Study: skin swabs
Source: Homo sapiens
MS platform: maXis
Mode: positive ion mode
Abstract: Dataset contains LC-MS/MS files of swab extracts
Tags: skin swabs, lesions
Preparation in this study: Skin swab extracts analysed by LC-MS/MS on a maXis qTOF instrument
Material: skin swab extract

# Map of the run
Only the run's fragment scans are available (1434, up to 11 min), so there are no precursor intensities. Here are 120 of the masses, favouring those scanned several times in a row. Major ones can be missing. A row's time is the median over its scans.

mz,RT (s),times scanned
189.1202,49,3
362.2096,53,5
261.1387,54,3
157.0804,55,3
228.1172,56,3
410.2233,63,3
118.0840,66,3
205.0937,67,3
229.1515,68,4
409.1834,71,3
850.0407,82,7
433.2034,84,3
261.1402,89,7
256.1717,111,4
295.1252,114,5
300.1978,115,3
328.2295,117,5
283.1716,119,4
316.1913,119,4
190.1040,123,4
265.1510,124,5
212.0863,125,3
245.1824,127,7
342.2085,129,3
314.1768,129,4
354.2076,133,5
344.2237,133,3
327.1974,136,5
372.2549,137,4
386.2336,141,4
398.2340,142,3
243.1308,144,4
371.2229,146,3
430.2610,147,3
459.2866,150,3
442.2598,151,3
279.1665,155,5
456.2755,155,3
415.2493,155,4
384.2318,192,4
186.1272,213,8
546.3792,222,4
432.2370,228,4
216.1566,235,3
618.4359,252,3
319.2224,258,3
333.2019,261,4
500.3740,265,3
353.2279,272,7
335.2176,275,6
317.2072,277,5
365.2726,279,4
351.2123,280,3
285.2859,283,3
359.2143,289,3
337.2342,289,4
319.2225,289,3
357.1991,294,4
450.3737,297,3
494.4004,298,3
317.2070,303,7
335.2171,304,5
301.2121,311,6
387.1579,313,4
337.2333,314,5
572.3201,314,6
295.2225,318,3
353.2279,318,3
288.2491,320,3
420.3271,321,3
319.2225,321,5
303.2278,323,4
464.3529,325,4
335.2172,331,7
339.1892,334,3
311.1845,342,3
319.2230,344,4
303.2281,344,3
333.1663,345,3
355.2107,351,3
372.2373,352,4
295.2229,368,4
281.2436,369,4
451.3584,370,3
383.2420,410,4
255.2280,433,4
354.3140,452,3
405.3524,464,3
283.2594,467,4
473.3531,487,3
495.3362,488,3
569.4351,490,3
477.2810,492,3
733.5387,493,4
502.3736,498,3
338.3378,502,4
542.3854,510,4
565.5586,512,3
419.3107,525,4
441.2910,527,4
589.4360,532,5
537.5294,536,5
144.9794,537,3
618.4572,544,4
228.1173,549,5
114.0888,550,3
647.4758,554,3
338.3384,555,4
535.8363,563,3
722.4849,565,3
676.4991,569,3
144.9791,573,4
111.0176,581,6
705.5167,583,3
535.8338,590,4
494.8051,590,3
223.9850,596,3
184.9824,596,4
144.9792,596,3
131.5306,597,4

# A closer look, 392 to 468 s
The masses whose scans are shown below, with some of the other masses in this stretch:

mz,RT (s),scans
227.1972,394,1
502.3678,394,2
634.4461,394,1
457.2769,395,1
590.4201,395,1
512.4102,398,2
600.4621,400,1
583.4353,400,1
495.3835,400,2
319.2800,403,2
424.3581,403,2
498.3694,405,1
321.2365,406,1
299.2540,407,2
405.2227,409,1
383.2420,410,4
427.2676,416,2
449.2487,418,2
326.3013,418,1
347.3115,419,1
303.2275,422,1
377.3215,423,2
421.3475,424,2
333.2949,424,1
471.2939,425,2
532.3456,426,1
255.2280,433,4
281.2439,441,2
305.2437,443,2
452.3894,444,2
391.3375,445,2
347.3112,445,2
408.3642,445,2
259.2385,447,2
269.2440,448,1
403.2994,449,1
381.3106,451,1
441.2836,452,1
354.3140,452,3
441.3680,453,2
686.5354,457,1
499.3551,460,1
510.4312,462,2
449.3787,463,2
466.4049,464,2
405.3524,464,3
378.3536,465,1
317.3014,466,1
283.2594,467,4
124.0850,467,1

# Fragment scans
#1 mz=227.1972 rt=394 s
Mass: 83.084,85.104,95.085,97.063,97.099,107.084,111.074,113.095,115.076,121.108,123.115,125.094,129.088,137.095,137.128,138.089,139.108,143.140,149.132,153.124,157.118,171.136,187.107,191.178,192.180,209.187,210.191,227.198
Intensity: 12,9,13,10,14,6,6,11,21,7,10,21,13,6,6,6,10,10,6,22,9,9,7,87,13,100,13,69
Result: Mass differences fit H2O to 209.187, 2 H2O to 191.178. By mass alone: 83.084 C6H11+.

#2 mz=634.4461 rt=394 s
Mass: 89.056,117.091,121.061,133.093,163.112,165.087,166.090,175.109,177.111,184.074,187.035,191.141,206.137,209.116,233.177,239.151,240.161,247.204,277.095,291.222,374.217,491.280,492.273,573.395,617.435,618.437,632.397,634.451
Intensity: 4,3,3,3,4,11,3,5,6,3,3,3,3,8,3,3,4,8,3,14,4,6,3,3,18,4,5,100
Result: Composition C33H64NO10+; not identified further. A better scan would help confirm this.

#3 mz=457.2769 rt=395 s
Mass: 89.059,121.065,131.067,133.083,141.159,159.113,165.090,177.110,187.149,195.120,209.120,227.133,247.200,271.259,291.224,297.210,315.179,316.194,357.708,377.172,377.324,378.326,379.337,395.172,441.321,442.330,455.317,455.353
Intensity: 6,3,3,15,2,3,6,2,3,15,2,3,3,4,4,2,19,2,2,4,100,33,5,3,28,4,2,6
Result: Ion formula probably C21H45O8S+. This ion alone may not settle the call.
Annotated peaks:
377.324: C21H45O5+
165.090: C10H13O2+
89.059: C4H9O2+

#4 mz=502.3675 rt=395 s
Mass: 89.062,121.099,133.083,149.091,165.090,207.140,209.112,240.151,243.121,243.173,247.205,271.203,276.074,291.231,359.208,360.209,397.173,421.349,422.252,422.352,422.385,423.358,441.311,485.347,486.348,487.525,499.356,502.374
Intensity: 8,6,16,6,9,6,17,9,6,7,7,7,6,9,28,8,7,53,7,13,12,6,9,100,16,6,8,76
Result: Ion formula probably C27H52NO7+. A better scan would help confirm this.
Annotated peaks:
502.374: precursor
486.348: C26H48NO7+
485.347: C27H49O7+
421.349: C23H49O6+
359.208: C18H31O7+
271.203: C19H27O+
247.205: C17H27O+
243.173: C17H23O+
243.121: C12H19O5+
207.140: C13H19O2+
165.090: C10H13O2+
Candidates for C27H48O7 [M+NH4]+, with the chance of each:
CCCCCCC(C)(C)c1ccc(OCCOCCOCCOCCOCCOCCO)cc1, p=31%
not listed, p=69%

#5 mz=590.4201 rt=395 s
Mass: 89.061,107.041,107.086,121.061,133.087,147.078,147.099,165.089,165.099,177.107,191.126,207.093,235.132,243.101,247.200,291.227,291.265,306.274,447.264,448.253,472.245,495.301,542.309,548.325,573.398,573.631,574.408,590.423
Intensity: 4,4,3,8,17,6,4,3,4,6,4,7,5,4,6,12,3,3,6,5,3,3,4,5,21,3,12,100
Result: Ion formula probably C31H60NO9+. A better scan would help confirm this.

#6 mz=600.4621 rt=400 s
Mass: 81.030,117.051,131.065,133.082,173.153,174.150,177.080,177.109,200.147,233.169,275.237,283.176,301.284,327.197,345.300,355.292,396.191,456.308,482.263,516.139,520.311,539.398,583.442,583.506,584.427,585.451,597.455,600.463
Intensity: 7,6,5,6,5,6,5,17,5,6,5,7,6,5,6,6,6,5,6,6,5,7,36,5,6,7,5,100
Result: Ion formula probably C30H66NO10+. A better scan would help confirm this.

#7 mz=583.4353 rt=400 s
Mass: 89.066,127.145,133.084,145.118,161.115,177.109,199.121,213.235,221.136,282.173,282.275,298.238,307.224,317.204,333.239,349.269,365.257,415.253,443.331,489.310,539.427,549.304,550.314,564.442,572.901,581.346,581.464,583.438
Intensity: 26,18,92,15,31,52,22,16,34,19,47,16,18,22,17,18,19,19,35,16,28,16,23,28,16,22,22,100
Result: Ion formula probably C30H63O10+. A better scan would help confirm this. Some main peaks are unassigned, so the spectrum may be mixed.

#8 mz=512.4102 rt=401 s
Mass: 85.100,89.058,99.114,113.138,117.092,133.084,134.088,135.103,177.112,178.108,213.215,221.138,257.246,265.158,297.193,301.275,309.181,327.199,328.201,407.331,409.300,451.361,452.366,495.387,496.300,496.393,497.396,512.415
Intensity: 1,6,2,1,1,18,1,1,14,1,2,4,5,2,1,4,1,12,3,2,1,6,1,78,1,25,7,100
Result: Tentatively Dodecylheptaglycol, CCCCCCCCCCCCOCCOCCOCCOCCOCCOCCOCCO or a related isomer (C26H54O8, [M+NH4]+).
Annotated peaks:
512.415: precursor
495.387: C26H55O8+
451.361: C24H51O7+
327.199: C14H31O8+
257.246: C16H33O2+
221.138: C10H21O5+
177.112: C8H17O4+
133.084: C6H13O3+
89.058: C4H9O2+

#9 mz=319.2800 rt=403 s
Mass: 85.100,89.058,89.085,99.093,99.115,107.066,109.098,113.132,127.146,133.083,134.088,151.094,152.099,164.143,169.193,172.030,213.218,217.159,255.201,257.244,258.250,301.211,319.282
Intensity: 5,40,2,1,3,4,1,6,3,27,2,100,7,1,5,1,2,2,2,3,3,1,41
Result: Composition C18H39O4+; not identified further. A better scan would help confirm this. Some main peaks are unassigned, so the spectrum may be mixed.

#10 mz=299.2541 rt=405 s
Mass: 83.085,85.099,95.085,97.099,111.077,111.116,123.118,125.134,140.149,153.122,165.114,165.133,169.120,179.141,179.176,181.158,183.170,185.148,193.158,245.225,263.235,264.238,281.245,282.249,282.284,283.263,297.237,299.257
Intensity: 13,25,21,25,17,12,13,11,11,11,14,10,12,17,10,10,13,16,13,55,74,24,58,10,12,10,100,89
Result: Composition C18H35O3+; not identified further. A better scan would help confirm this.

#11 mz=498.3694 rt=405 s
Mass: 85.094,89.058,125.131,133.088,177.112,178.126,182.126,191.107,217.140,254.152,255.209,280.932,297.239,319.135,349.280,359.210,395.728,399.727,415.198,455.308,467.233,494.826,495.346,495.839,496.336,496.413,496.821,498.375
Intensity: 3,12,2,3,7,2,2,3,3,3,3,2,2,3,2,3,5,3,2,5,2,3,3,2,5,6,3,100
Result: By mass alone: 125.131 C9H17+, 89.058 C4H9O2+. Often a marker: 89.058 (polyethylene glycol unit); isomers are possible.

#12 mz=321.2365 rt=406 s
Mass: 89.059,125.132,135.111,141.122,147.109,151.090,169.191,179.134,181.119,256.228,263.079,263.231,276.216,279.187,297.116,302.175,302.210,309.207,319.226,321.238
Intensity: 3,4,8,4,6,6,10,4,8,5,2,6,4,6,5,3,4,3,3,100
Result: Ion formula probably C18H34NaO3+. This ion alone may not settle the call.

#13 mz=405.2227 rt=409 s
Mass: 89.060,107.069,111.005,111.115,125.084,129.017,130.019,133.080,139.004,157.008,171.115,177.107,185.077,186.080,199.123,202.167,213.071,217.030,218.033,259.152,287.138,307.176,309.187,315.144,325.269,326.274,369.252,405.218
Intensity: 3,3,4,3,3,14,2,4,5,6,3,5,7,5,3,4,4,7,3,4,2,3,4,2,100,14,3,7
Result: Tentatively 2-(2-tetradecoxyethoxy)ethyl hydrogen sulfate, CCCCCCCCCCCCCCOCCOCCOS(=O)(=O)O or a related isomer (C18H38O6S, [M+Na]+). This ion alone may not settle the call.
Annotated peaks:
325.269: C18H38NaO3+
185.077: C7H14NaO4+

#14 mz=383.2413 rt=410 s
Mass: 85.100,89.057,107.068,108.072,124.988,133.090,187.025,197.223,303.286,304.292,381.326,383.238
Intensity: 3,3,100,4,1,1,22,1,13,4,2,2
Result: Appears at about the same time as scan 13, and the two masses fit one molecule, C18H38O6S, as [M+Na]+ there and [M+H]+ here. [M+H]+ of C18H38O6S; probably 2-(2-tetradecoxyethoxy)ethyl hydrogen sulfate, CCCCCCCCCCCCCCOCCOCCOS(=O)(=O)O or a near isomer.
Annotated peaks:
303.286: C18H39O3+
107.068: C4H11O3+

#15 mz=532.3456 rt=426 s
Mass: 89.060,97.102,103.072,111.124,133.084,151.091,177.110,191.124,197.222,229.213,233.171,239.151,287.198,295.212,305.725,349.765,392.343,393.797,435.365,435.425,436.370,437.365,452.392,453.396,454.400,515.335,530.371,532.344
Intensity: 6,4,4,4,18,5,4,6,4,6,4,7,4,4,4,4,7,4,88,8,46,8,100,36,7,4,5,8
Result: Ion formula probably C24H54NO9S+.

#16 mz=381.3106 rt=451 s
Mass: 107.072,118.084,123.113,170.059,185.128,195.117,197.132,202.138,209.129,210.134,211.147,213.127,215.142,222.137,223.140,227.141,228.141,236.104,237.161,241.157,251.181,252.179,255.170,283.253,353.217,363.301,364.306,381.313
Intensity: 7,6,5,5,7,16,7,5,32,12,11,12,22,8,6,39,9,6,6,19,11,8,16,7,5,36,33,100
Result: Tentative formulas, best first: C22H41N2O3+, score 0.84. If right, neutral C22H40N2O3, [M+H]+. Under C22H41N2O3+: assigned product ions: 363.301 C22H39N2O2+, 255.170 C13H23N2O3+, 241.157 C12H21N2O3+, 237.161 C13H21N2O2+, 227.141 C11H19N2O3+, 209.129 C11H17N2O2+, 197.132 C15H17+, 195.117 C15H15+, 185.128 C9H17N2O2+, 107.072 C4H11O3+. Mass differences fit H2O to 363.301.

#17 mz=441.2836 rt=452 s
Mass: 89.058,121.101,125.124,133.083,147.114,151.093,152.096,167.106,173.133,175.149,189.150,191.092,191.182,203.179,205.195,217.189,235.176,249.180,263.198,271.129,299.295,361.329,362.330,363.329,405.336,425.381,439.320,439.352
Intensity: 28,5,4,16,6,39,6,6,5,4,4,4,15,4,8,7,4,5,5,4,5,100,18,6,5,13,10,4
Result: Mass differences fit SO3 to 361.329. By mass alone: 89.058 C4H9O2+. Often a marker: 89.058 (polyethylene glycol unit); isomers are possible.

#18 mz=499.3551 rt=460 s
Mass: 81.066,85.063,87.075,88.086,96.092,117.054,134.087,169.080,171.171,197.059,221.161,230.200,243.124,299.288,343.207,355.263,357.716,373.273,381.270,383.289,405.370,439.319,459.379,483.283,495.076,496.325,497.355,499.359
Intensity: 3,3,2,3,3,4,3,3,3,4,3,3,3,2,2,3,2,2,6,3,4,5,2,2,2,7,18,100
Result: By mass alone: 117.054 C5H9O3+, 88.086 C3H10N3+.

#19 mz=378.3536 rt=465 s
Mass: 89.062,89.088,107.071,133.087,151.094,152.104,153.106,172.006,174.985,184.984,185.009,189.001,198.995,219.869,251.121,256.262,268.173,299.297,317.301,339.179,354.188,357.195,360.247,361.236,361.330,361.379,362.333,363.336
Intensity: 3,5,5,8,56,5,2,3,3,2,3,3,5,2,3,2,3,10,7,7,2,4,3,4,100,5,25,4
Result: Ion formula probably C21H48NO4+. This ion alone may not settle the call.
Annotated peaks:
361.330: C21H45O4+
317.301: C19H41O3+
299.297: C19H39O2+
151.094: C6H15O4+
107.071: C4H11O3+

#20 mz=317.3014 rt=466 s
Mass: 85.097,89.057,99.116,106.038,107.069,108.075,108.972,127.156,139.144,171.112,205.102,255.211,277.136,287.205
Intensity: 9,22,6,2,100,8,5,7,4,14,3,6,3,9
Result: By mass alone: 107.069 C4H11O3+, 99.116 C7H15+.

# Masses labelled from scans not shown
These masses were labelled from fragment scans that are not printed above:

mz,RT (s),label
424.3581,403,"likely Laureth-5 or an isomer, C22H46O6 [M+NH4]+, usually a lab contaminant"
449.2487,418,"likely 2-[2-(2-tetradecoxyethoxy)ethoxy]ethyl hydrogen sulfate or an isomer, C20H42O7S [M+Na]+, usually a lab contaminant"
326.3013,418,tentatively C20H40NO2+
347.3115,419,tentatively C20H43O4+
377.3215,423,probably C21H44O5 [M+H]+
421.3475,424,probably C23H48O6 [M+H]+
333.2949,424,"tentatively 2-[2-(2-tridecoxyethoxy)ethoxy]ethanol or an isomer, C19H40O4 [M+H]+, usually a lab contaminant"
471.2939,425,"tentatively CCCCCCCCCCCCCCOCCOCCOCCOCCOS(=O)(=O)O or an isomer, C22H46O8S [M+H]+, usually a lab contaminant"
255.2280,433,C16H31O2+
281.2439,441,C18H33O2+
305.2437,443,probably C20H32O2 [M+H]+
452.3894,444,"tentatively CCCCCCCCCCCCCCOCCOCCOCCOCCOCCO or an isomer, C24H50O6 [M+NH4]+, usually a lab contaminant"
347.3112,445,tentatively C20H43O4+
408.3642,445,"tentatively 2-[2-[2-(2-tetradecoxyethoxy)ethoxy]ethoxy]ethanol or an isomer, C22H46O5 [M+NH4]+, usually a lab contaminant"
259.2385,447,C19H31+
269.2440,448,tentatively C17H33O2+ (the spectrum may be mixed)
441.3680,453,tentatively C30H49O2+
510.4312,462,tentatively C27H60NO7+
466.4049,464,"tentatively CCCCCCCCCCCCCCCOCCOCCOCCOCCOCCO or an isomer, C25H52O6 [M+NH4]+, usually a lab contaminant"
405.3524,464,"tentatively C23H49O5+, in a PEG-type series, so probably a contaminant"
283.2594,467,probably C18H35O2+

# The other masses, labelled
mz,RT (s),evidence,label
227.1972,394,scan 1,unlabelled
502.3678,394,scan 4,tentatively C27H52NO7+
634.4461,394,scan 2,probably C33H64NO10+
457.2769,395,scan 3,tentatively C21H45O8S+
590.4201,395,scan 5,tentatively C31H60NO9+
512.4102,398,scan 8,"tentatively Dodecylheptaglycol or an isomer, C26H54O8 [M+NH4]+, usually a lab contaminant"
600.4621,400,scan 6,tentatively C30H66NO10+
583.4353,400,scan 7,tentatively C30H63O10+ (the spectrum may be mixed)
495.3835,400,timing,"probably [M+H]+ of the molecule that gives 512.4102 (tentatively Dodecylheptaglycol or an isomer), usually a lab contaminant"
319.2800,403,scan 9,probably C18H39O4+ (the spectrum may be mixed)
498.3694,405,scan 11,unlabelled
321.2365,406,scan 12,tentatively C18H34NaO3+
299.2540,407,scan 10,probably C18H35O3+
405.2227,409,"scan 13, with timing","probably [M+Na]+ of the molecule that gives 383.2420 (C18H38O6S), usually a lab contaminant"
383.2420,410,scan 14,"likely 2-(2-tetradecoxyethoxy)ethyl hydrogen sulfate or an isomer, C18H38O6S [M+H]+, usually a lab contaminant"
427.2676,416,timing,"probably [M+H]+ of the molecule that gives 449.2487 (C20H42O7S), usually a lab contaminant"
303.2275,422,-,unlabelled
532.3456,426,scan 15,tentatively C24H54NO9S+
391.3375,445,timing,"probably [M+H]+ of the molecule that gives 408.3642 (C22H46O5), usually a lab contaminant"
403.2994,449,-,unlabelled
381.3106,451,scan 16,unlabelled
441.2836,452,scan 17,unlabelled
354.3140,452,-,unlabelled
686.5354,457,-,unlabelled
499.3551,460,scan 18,unlabelled
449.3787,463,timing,"probably [M+H]+ of the molecule that gives 466.4049 (tentatively CCCCCCCCCCCCCCCOCCOCCOCCOCCOCCO or an isomer), usually a lab contaminant"
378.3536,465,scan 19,tentatively C21H48NO4+
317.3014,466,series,"probably an ethoxylated polymer, one of a series with steps of C2H4O"
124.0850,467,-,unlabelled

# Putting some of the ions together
- At 398 s, 2 masses probably come from one molecule, tentatively Dodecylheptaglycol or an isomer (C26H54O8), usually a lab contaminant: 512.4102 [M+NH4]+ and 495.3835 [M+H]+.
- At 410 s, 2 masses probably come from one molecule, likely 2-(2-tetradecoxyethoxy)ethyl hydrogen sulfate or an isomer (C18H38O6S), usually a lab contaminant: 383.2420 [M+H]+ and 405.2227 [M+Na]+.
- At 418 s, 2 masses probably come from one molecule, likely 2-[2-(2-tetradecoxyethoxy)ethoxy]ethyl hydrogen sulfate or an isomer (C20H42O7S), usually a lab contaminant: 449.2487 [M+Na]+ and 427.2676 [M+H]+.
- At 445 s, 2 masses probably come from one molecule, tentatively 2-[2-[2-(2-tetradecoxyethoxy)ethoxy]ethoxy]ethanol or an isomer (C22H46O5), usually a lab contaminant: 408.3642 [M+NH4]+ and 391.3375 [M+H]+.
- At 464 s, 2 masses probably come from one molecule, tentatively CCCCCCCCCCCCCCCOCCOCCOCCOCCOCCO or an isomer (C25H52O6), usually a lab contaminant: 466.4049 [M+NH4]+ and 449.3787 [M+H]+.